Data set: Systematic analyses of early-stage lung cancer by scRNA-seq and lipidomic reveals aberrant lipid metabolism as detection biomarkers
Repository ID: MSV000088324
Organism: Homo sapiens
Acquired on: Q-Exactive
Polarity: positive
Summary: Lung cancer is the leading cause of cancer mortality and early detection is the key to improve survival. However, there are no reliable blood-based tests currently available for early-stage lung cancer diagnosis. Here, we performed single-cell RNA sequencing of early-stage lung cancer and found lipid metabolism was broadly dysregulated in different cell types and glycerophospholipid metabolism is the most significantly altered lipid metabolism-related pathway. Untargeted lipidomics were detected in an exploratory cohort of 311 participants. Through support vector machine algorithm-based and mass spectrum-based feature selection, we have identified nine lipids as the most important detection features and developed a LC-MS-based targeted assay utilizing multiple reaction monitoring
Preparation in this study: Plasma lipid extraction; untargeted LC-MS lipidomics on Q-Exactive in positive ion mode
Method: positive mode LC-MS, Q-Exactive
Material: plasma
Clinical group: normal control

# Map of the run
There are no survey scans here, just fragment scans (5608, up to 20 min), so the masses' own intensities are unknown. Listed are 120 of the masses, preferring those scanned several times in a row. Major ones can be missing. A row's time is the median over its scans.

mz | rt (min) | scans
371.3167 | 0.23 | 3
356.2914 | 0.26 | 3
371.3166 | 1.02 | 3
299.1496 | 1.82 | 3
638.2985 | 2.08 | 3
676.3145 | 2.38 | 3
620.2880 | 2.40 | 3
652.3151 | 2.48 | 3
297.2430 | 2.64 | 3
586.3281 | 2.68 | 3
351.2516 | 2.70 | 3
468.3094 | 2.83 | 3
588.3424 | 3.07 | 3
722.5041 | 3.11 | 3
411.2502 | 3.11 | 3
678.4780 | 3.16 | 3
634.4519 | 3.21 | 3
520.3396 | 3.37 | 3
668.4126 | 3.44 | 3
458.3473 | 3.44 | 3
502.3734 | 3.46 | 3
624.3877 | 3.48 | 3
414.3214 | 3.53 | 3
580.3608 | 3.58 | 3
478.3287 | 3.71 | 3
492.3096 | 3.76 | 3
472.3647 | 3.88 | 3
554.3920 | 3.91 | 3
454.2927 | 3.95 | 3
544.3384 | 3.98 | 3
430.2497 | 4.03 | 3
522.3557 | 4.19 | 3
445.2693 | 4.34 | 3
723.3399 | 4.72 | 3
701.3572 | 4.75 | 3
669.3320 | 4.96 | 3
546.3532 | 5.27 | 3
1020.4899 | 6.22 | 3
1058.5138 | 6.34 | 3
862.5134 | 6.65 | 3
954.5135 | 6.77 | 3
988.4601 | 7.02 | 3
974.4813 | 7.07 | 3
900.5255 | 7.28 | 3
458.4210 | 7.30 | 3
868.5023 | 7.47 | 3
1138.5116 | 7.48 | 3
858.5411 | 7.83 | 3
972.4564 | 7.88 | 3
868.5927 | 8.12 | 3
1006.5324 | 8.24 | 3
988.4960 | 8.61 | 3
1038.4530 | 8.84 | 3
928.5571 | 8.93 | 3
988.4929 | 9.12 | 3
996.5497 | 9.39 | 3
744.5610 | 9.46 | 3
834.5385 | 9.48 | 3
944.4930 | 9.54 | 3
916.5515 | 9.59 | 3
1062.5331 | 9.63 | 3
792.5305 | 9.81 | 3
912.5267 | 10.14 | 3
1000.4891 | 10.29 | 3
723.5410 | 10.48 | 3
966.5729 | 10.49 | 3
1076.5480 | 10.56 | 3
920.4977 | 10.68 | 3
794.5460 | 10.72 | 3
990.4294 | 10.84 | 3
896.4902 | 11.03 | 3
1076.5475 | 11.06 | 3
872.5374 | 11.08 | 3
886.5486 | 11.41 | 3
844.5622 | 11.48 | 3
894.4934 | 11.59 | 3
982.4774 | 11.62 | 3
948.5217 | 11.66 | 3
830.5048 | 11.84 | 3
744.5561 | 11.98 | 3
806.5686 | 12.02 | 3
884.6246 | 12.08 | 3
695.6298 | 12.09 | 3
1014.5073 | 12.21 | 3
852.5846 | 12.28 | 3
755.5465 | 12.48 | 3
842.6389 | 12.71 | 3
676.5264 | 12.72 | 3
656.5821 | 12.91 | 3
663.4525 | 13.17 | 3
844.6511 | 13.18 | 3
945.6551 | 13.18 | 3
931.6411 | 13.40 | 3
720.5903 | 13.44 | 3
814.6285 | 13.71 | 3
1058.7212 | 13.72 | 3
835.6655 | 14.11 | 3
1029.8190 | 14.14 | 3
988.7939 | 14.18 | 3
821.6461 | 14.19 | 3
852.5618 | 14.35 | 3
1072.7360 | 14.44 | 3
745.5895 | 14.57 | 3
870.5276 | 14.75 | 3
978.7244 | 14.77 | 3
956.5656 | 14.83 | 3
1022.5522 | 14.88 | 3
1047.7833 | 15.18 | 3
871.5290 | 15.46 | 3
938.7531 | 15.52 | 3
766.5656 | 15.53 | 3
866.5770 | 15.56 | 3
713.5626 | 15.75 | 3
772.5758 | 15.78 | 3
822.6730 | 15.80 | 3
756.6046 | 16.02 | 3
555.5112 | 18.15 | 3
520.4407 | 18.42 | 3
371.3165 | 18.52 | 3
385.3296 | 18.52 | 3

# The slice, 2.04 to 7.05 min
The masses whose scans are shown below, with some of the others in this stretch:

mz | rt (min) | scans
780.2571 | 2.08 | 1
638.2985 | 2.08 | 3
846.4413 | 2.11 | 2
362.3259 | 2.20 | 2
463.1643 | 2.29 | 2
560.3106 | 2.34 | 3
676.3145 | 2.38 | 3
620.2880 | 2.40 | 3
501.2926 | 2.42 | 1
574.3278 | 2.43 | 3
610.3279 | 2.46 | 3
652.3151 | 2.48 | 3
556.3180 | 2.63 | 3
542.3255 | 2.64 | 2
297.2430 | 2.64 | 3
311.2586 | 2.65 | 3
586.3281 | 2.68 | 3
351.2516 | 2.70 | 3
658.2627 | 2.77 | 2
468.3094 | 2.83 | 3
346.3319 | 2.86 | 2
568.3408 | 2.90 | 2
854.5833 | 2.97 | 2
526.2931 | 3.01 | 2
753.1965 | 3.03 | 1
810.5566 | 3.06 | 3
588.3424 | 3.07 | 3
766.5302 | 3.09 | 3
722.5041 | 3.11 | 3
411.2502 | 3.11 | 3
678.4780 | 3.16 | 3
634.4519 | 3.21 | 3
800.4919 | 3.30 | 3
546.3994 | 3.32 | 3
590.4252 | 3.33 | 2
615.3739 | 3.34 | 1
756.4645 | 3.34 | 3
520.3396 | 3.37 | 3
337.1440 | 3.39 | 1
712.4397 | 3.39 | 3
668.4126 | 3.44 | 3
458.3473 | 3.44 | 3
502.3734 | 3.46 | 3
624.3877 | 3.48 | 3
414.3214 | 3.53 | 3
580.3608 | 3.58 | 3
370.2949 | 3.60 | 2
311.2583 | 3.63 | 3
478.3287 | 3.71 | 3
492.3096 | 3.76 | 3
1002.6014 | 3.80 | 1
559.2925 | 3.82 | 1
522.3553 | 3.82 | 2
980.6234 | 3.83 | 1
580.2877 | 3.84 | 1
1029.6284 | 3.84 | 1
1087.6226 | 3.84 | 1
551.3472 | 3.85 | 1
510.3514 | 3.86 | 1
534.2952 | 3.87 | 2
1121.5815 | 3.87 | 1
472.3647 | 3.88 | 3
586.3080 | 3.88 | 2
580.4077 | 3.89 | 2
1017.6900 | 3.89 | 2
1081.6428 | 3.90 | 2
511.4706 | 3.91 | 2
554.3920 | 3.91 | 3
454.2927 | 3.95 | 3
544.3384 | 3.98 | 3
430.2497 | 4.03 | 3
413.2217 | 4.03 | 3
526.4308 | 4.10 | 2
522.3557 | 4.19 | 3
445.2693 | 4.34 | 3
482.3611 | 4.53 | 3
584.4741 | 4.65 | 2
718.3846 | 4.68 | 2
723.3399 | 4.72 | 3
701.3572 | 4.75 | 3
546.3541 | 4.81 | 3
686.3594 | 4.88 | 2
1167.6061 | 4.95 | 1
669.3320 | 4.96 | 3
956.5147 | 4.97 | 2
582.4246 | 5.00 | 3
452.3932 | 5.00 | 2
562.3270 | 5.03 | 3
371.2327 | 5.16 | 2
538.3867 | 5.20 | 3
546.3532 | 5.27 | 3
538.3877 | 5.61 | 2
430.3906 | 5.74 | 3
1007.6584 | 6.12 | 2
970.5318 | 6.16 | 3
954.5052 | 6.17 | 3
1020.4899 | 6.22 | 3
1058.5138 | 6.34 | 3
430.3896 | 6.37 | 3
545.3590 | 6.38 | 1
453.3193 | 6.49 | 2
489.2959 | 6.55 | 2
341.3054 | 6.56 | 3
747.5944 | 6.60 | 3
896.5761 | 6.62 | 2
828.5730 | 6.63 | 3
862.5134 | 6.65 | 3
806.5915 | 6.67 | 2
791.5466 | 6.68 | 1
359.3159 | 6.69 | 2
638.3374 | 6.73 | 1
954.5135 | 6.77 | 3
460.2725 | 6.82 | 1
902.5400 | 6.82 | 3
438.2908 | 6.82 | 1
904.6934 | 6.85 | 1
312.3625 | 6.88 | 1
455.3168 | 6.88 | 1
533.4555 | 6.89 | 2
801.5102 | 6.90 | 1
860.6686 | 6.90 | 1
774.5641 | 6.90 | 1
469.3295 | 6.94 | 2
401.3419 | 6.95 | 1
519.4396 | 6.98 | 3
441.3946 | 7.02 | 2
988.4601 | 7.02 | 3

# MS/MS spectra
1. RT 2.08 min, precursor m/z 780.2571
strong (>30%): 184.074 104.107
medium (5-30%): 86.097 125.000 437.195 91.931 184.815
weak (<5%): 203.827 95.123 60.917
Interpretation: By mass alone: 104.107 C5H14NO+, 86.097 C5H12N+. Commonly read as 104.107 (choline), though other structures fit.

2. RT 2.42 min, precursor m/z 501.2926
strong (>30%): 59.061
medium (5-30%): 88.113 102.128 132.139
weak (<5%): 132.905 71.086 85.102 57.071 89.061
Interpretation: By mass alone: 132.139 C7H18NO+, 102.128 C6H16N+, 88.113 C5H14N+, 59.061 C2H7N2+.

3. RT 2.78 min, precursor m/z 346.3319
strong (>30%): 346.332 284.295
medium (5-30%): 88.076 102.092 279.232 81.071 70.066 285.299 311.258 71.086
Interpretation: Composition C20H44NO3+; not identified further. Estimated probability 1.00.
Ranked candidates for C20H43NO3 [M+H]+:
2-[2-(2-hydroxyethoxy)ethyl-tetradecylamino]ethanol, CCCCCCCCCCCCCCN(CCO)CCOCCO, p=53%
none of these, p=47%
Peak assignments:
70.066 C4H8N+
71.086 C5H11+
81.071 C6H9+
88.076 C4H10NO+
102.092 C5H12NO+
284.295 C18H38NO+ loss of C2H6O2
346.332 precursor

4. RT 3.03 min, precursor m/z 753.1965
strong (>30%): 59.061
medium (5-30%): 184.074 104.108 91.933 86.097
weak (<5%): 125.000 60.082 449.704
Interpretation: Ranked ion formulas (unconfirmed): C32H37N2O19+, score 0.09. By mass alone: 104.108 C5H14NO+, 86.097 C5H12N+, 59.061 C2H7N2+. Commonly read as 104.108 (choline), though other structures fit.

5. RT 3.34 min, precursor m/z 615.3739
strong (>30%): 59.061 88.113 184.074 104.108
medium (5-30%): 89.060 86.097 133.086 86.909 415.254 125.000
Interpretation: By mass alone: 104.108 C5H14NO+, 89.060 C4H9O2+, 88.113 C5H14N+, 86.097 C5H12N+, 59.061 C2H7N2+. Commonly read as 104.108 (choline), 89.060 (polyethylene glycol unit), though other structures fit.

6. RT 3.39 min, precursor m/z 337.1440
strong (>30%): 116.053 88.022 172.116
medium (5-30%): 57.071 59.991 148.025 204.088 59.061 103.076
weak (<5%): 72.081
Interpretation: Best ion formula, uncertain: C14H29N2OS3+. Estimated probability 0.50.
Peak assignments:
57.071 C4H9+
59.061 C2H7N2+
59.991 CH2NS+
72.081 C4H10N+
88.022 C3H6NS+
116.053 C5H10NS+
148.025 C5H10NS2+ loss of C9H19NOS
172.116 C9H18NS+ loss of C5H11NOS2
204.088 C9H18NS2+ loss of C5H11NOS

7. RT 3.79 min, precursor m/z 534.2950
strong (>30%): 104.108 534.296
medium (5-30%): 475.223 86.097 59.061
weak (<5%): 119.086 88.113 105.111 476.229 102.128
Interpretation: Likely the lipid LPC 16:0 (C24H50NO7P, [M+K]+). Estimated probability 0.83.
Peak assignments:
86.097 C5H12N+
104.108 C5H14NO+
475.223 C21H41KO7P+ loss of C3H9N
534.296 precursor

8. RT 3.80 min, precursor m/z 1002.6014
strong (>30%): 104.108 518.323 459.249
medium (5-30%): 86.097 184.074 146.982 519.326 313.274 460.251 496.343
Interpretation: By mass alone: 104.108 C5H14NO+, 86.097 C5H12N+. Commonly read as 104.108 (choline), though other structures fit.

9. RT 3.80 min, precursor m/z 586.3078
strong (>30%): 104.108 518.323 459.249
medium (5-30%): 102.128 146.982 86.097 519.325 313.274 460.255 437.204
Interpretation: By mass alone: 104.108 C5H14NO+, 102.128 C6H16N+, 86.097 C5H12N+. Commonly read as 104.108 (choline), though other structures fit.

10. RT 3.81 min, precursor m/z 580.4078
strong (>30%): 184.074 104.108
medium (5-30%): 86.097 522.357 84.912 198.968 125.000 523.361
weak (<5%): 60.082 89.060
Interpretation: Best ion formula, uncertain: C28H59N3O7P+. Estimated probability 0.74.
Peak assignments:
60.082 C3H10N+
86.097 C5H12N+
104.108 C5H14NO+
522.357 C26H53NO7P+ loss of C2H6N2

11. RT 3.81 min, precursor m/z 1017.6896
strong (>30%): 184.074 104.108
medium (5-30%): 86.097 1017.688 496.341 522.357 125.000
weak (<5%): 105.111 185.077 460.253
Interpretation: By mass alone: 104.108 C5H14NO+, 86.097 C5H12N+. Commonly read as 104.108 (choline), though other structures fit.

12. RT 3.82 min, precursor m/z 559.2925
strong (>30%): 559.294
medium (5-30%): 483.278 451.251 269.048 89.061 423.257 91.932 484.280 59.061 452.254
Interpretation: By mass alone: 89.061 C4H9O2+, 59.061 C2H7N2+. Commonly read as 89.061 (polyethylene glycol unit), though other structures fit.

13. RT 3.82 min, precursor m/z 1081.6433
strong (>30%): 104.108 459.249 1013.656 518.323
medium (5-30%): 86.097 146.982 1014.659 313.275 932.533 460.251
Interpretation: By mass alone: 104.108 C5H14NO+, 86.097 C5H12N+. Commonly read as 104.108 (choline), though other structures fit.

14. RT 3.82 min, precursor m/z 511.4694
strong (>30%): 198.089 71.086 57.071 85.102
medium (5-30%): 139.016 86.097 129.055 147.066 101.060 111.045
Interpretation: By mass alone: 86.097 C5H12N+, 85.102 C6H13+, 71.086 C5H11+, 57.071 C4H9+.

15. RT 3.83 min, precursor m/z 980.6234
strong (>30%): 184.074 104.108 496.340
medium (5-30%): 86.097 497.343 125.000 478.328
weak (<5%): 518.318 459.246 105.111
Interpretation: By mass alone: 104.108 C5H14NO+, 86.097 C5H12N+. Commonly read as 104.108 (choline), though other structures fit.

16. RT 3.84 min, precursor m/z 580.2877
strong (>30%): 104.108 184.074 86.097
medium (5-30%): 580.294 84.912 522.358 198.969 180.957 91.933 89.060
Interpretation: By mass alone: 104.108 C5H14NO+, 89.060 C4H9O2+, 86.097 C5H12N+. Commonly read as 104.108 (choline), though other structures fit.

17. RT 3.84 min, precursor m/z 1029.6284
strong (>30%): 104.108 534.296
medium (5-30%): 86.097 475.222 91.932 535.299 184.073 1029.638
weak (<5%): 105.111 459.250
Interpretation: Appears at about the same time as scan 7, and together they fit one molecule, C24H50NO7P, as [M+K]+ there and [2M+K]+ here. So this ion is probably C48H100KN2O14P2+.
Peak assignments:
86.097 C5H12N+
104.108 C5H14NO+
1029.638 precursor

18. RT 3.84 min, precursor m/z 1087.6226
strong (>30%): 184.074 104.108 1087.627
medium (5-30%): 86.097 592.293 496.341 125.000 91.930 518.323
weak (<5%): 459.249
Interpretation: By mass alone: 104.108 C5H14NO+, 86.097 C5H12N+. Commonly read as 104.108 (choline), though other structures fit.

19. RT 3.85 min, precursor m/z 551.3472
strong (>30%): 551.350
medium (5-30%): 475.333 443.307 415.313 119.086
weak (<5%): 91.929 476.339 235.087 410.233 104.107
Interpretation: By mass alone: 119.086 C9H11+, 104.107 C5H14NO+.

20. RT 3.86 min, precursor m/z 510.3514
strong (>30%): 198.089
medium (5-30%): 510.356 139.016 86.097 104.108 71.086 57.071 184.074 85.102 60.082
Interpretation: Best ion formula, uncertain: C25H53NO7P+. Estimated probability 0.58.
Ranked candidates for C25H53NO7P [M]+:
CCCCCCCCCCCCCCCC(=O)OCC(O)COP(=O)(OC)OCC[N+](C)(C)C, p=33%
none of these, p=67%
Peak assignments:
57.071 C4H9+
60.082 C3H10N+
71.086 C5H11+
85.102 C6H13+
86.097 C5H12N+
104.108 C5H14NO+
139.016 C3H8O4P+
198.089 C6H17NO4P+
510.356 precursor

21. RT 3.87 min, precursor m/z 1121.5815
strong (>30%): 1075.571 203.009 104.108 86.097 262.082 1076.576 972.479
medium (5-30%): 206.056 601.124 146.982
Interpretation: By mass alone: 104.108 C5H14NO+, 86.097 C5H12N+. Commonly read as 104.108 (choline), though other structures fit.

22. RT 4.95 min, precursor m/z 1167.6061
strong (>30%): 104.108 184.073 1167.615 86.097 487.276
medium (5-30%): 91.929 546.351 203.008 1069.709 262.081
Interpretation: By mass alone: 104.108 C5H14NO+, 86.097 C5H12N+. Commonly read as 104.108 (choline), though other structures fit.

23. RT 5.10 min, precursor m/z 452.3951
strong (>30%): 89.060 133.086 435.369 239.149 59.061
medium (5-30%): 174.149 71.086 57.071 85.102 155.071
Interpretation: Composition C24H54NO6+; not identified further. Estimated probability 1.00.
Peak assignments:
57.071 C4H9+
71.086 C5H11+
85.102 C6H13+
155.071 C8H11O3+
174.149 C9H20NO2+
239.149 C10H23O6+
435.369 C24H51O6+ loss of NH3

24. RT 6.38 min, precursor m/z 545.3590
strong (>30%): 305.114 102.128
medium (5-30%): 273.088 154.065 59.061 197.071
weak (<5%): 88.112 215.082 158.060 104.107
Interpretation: Level 4: C31H48N2O6 | [M+H]+.
Peak assignments:
59.061 C2H7N2+
88.112 C5H14N+
102.128 C6H16N+
154.065 C11H8N+
197.071 C12H9N2O+
215.082 C12H11N2O2+
273.088 C14H13N2O4+
305.114 C15H17N2O5+

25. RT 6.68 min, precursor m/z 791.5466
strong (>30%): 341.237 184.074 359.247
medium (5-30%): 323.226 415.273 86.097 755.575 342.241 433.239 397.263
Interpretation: Precursor loses HCl to 755.575. By mass alone: 86.097 C5H12N+.

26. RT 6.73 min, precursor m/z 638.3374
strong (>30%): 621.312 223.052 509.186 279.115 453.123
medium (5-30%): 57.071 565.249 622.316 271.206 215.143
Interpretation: Tentatively CC(C)(C)c1ccc(OP2OCC3(CO2)COP(=O)(Oc2ccc(C(C)(C)C)cc2C(C)(C)C)OC3)c(C(C)(C)C)c1 (C33H50O7P2, [M+NH4]+). Estimated probability 0.55.
Ranked candidates for C33H50O7P2 [M+NH4]+:
CC(C)(C)c1ccc(OP2OCC3(CO2)COP(=O)(Oc2ccc(C(C)(C)C)cc2C(C)(C)C)OC3)c(C(C)(C)C)c1, p=55%
none of these, p=45%
Peak assignments:
57.071 C4H9+
215.143 C15H19O+
271.206 C19H27O+
453.123 C21H27O7P2+ loss of C12H27N
509.186 C25H35O7P2+ loss of C8H19N
565.249 C29H43O7P2+ loss of C4H11N
621.312 C33H51O7P2+ loss of NH3

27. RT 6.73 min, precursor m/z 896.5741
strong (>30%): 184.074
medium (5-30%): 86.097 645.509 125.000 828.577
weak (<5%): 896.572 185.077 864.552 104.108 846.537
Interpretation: Likely the lipid PC 44:11;O (C52H82NO9P, [M+H]+). Estimated probability 0.85.
Peak assignments:
86.097 C5H12N+
125.000 C2H6O4P+
645.509 C40H69O6+

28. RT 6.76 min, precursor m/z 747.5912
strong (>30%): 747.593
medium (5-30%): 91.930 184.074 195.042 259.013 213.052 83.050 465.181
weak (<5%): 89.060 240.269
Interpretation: By mass alone: 89.060 C4H9O2+. Commonly read as 89.060 (polyethylene glycol unit), though other structures fit.

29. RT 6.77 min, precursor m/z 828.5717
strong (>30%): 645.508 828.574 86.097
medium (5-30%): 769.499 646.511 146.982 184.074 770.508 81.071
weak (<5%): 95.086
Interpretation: Tentatively the lipid PC 35:1;O2 (C43H84NO10P, [M+Na]+). Estimated probability 0.58.
Peak assignments:
81.071 C6H9+
86.097 C5H12N+
95.086 C7H11+
146.982 C2H5NaO4P+
769.499 C40H75NaO10P+ loss of C3H9N
828.574 precursor

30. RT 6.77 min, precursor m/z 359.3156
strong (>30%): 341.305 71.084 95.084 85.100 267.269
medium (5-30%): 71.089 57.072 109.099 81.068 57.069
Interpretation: Best ion formula, uncertain: C21H43O4+. This ion alone may not settle the call.

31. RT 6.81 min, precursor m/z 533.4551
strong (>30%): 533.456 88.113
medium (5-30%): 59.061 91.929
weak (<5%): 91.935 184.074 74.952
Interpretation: Composition C32H62NaO4+; not identified further. This ion alone may not settle the call.

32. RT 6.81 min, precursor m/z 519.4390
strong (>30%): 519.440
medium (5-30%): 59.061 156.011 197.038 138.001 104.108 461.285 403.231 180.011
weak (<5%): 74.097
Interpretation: Composition C31H60NaO4+; not identified further. This ion alone may not settle the call.

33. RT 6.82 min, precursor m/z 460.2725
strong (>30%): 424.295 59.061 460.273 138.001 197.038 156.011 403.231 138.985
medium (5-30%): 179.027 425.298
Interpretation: Precursor loses HCl to 424.295. By mass alone: 59.061 C2H7N2+.

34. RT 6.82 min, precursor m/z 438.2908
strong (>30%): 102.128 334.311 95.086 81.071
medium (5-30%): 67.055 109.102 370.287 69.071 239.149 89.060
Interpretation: By mass alone: 109.102 C8H13+, 102.128 C6H16N+, 95.086 C7H11+, 89.060 C4H9O2+, 81.071 C6H9+, 69.071 C5H9+, 67.055 C5H7+.

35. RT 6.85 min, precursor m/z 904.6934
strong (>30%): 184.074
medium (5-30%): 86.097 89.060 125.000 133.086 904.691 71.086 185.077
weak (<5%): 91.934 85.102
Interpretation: By mass alone: 89.060 C4H9O2+, 86.097 C5H12N+, 71.086 C5H11+. Commonly read as 89.060 (polyethylene glycol unit), though other structures fit.

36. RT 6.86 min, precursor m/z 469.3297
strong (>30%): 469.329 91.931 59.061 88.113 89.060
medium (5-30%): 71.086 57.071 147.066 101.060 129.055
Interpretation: Best ion formula, uncertain: C28H46NaO4+. This ion alone may not settle the call. Estimated probability 0.73.
Peak assignments:
57.071 C4H9+
71.086 C5H11+
101.060 C5H9O2+
129.055 C6H9O3+
147.066 C6H11O4+
469.329 precursor

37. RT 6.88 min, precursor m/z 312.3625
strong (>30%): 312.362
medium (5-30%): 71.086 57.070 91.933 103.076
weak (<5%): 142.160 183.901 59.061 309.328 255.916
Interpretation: Ion C21H46N+, likely [M+H]+ of C21H45N; structure open.

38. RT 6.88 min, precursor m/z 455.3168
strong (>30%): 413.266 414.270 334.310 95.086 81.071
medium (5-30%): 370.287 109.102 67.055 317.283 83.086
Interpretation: By mass alone: 109.102 C8H13+, 95.086 C7H11+, 83.086 C6H11+, 81.071 C6H9+, 67.055 C5H7+.

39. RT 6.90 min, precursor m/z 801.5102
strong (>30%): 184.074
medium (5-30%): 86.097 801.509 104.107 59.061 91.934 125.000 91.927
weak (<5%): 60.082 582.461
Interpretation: By mass alone: 104.107 C5H14NO+, 86.097 C5H12N+, 59.061 C2H7N2+. Commonly read as 104.107 (choline), though other structures fit.

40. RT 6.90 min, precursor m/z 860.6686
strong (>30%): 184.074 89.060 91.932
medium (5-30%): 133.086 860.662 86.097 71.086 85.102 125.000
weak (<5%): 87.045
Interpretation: By mass alone: 89.060 C4H9O2+, 86.097 C5H12N+, 85.102 C6H13+, 71.086 C5H11+. Commonly read as 89.060 (polyethylene glycol unit), though other structures fit.

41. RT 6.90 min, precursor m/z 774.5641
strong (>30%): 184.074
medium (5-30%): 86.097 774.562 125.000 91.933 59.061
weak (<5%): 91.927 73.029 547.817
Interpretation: Likely the lipid PC 34:2;O (C42H80NO9P, [M+H]+). Estimated probability 0.86.
Peak assignments:
86.097 C5H12N+
125.000 C2H6O4P+
774.562 precursor

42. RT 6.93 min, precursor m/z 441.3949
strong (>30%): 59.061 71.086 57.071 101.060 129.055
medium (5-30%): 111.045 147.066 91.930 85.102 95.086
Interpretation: Ion C27H53O4+, likely [M+H]+ of C27H52O4; structure open. Estimated probability 0.88.
Ranked candidates for C27H52O4 [M+H]+:
CCCCCCCCCCCCCOC(=O)CCCCC(=O)OCCCCCCCC (in silico), p=14%
none of these, p=86%
Peak assignments:
57.071 C4H9+
71.086 C5H11+
85.102 C6H13+
95.086 C7H11+
101.060 C5H9O2+
111.045 C6H7O2+
129.055 C6H9O3+
147.066 C6H11O4+

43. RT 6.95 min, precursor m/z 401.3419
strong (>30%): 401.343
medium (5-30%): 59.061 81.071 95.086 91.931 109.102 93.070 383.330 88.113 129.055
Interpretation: Ion C27H45O2+, likely [M+H]+ of C27H44O2; structure open. Estimated probability 0.79.
Ranked candidates for C27H44O2 [M+H]+:
7-Oxocholesterol, CC(C)CCCC(C)C1CCC2C3C(=O)C=C4CC(O)CCC4(C)C3CCC12C, p=23%
CC(C)CCCC(C)C1CCC2C3CCC45OC4C(=O)CCC5(C)C3CCC12C, p=7%
CC(C)CCCC(C)C1CCC2C3CC(=O)OC45CC4CCC5(C)C3CCC12C, p=5%
CC(C)CCCC(C)C1CCC2C3CCC4C(=O)C(=O)CCC4(C)C3CCC12C, p=4%
CC(C)CCCC(C)C1CCC2C3CC(=O)C4C(=O)CCCC4(C)C3CCC12C, p=3%
none of these, p=58%
Peak assignments:
81.071 C6H9+
93.070 C7H9+
95.086 C7H11+
109.102 C8H13+
383.330 C27H43O+ loss of H2O
401.343 precursor

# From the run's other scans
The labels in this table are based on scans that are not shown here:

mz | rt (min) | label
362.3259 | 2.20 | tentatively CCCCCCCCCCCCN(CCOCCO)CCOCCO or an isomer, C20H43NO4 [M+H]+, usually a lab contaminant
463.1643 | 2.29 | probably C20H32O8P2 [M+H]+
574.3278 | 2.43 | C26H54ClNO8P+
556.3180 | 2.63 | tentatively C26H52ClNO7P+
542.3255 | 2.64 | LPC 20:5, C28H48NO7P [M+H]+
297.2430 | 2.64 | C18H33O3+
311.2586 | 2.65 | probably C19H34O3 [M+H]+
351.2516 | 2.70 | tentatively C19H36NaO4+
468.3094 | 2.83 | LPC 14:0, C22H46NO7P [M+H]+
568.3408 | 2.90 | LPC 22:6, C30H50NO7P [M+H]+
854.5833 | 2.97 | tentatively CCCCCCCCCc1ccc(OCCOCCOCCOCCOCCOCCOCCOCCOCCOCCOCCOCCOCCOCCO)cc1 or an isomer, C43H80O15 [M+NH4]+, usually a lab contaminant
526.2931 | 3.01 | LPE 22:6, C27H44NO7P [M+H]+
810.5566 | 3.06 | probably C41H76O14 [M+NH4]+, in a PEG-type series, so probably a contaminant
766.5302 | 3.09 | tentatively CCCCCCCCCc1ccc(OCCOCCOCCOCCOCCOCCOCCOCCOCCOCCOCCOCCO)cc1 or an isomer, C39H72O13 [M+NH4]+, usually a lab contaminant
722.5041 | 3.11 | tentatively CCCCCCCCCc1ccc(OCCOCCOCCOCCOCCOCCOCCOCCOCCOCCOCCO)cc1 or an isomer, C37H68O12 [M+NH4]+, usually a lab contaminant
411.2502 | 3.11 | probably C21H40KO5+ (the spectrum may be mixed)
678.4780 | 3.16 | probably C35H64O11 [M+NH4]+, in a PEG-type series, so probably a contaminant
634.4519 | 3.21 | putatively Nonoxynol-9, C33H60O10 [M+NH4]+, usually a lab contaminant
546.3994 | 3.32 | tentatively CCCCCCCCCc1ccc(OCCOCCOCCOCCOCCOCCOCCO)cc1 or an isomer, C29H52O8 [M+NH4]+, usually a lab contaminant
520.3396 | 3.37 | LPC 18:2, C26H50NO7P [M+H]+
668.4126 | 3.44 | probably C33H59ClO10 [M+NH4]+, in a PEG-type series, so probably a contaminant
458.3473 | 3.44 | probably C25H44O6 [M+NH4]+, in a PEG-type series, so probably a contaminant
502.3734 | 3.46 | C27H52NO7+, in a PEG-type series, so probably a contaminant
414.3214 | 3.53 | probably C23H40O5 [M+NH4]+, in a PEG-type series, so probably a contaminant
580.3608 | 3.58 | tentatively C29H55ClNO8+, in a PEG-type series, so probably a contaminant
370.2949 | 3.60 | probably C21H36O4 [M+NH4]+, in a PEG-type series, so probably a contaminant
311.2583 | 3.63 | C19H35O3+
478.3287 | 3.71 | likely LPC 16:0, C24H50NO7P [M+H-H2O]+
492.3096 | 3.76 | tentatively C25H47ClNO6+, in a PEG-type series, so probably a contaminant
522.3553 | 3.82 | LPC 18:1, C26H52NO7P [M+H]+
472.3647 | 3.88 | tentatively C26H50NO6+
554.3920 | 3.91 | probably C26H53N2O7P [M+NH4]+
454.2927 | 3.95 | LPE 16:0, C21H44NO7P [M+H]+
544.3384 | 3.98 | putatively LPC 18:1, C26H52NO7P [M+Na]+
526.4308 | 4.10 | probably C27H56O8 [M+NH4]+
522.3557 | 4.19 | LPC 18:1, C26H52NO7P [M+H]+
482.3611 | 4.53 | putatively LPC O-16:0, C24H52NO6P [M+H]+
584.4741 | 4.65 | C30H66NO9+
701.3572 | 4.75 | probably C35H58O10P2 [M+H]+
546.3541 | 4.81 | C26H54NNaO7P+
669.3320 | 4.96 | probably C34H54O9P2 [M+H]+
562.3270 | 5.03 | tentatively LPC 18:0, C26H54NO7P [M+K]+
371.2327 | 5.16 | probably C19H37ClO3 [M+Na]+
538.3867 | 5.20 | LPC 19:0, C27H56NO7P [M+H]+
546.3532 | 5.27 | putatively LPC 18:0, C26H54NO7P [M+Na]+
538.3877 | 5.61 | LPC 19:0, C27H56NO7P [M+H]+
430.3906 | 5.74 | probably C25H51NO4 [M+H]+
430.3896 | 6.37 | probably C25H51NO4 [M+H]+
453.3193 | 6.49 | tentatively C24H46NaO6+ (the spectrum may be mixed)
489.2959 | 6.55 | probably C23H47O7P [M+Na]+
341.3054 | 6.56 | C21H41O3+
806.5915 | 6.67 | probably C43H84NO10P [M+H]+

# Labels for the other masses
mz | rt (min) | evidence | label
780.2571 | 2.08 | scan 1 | no label
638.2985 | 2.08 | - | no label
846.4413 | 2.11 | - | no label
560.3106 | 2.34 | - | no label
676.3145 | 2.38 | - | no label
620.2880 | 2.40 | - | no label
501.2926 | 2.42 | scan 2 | no label
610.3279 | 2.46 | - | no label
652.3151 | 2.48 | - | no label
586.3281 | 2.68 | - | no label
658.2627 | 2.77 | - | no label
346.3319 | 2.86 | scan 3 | C20H44NO3+
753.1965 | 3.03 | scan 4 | no label
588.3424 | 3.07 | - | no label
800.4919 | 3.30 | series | likely a PEG-type polymer or detergent, one of a series with steps of C2H4O
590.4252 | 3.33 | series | likely a PEG-type polymer or detergent, one of a series with steps of C2H4O
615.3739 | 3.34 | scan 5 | no label
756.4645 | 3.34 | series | likely a PEG-type polymer or detergent, one of a series with steps of C2H4O
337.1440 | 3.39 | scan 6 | tentatively C14H29N2OS3+
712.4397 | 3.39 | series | likely a PEG-type polymer or detergent, one of a series with steps of C2H4O
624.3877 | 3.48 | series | likely a PEG-type polymer or detergent, one of a series with steps of C2H4O
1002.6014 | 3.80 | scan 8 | no label
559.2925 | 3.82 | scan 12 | no label
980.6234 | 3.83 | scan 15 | no label
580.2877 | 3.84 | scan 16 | no label
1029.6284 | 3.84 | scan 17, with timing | probably [2M+K]+ of the molecule that gives 534.2952 (likely LPC 16:0)
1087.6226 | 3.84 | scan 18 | no label
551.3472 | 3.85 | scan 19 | no label
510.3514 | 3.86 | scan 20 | tentatively C25H53NO7P+
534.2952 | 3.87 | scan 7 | likely LPC 16:0, C24H50NO7P [M+K]+
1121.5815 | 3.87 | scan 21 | no label
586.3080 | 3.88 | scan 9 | no label
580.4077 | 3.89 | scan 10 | tentatively C28H59N3O7P+
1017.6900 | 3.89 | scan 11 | no label
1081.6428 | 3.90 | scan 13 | no label
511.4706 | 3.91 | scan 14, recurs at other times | no label (perhaps background, or a peak's tail)
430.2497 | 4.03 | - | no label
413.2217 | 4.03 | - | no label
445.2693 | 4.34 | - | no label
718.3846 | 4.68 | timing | probably [M+NH4]+ of the molecule that gives 701.3572 (C35H58O10P2)
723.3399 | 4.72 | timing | probably [M+Na]+ of the molecule that gives 701.3572 (C35H58O10P2)
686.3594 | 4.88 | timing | probably [M+NH4]+ of the molecule that gives 669.3320 (C34H54O9P2)
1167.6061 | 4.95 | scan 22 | no label
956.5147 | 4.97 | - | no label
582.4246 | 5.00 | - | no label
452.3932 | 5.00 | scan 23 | C24H54NO6+
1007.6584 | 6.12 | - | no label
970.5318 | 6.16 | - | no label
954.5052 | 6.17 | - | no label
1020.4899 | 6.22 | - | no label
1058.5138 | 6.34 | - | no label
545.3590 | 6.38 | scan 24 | probably C31H48N2O6 [M+H]+
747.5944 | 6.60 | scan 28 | no label
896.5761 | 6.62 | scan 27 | likely PC 44:11;O, C52H82NO9P [M+H]+
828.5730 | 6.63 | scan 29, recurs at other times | tentatively PC 35:1;O2, C43H84NO10P [M+Na]+ (perhaps background, or a peak's tail)
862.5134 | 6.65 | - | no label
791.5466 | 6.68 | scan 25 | no label
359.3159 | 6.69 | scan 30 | tentatively C21H43O4+
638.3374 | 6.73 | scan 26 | tentatively CC(C)(C)c1ccc(OP2OCC3(CO2)COP(=O)(Oc2ccc(C(C)(C)C)cc2C(C)(C)C)OC3)c(C(C)(C)C)c1, C33H50O7P2 [M+NH4]+, usually a lab contaminant
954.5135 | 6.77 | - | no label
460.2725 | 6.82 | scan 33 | no label
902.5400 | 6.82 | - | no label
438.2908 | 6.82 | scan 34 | no label
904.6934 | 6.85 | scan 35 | no label
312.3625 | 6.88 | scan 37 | probably C21H45N [M+H]+
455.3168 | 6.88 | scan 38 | no label
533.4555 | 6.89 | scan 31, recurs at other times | probably C32H62NaO4+ (perhaps background, or a peak's tail)
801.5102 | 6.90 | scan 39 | no label
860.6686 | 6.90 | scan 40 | no label
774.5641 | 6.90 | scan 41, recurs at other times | likely PC 34:2;O, C42H80NO9P [M+H]+ (perhaps background, or a peak's tail)
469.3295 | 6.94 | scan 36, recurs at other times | tentatively C28H46NaO4+ (perhaps background, or a peak's tail)
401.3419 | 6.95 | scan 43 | probably C27H44O2 [M+H]+
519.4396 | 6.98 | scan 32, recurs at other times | probably C31H60NaO4+ (perhaps background, or a peak's tail)
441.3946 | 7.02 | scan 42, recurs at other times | probably C27H52O4 [M+H]+ (perhaps background, or a peak's tail)
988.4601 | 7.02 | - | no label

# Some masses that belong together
- At 3.87 min, 2 masses probably come from one molecule, likely LPC 16:0 (C24H50NO7P): 534.2952 [M+K]+ and 1029.6284 [2M+K]+.
- At 4.75 min, 3 masses probably come from one molecule, C35H58O10P2: 701.3572 [M+H]+, 723.3399 [M+Na]+ and 718.3846 [M+NH4]+.
- At 4.96 min, 2 masses probably come from one molecule, C34H54O9P2: 669.3320 [M+H]+ and 686.3594 [M+NH4]+.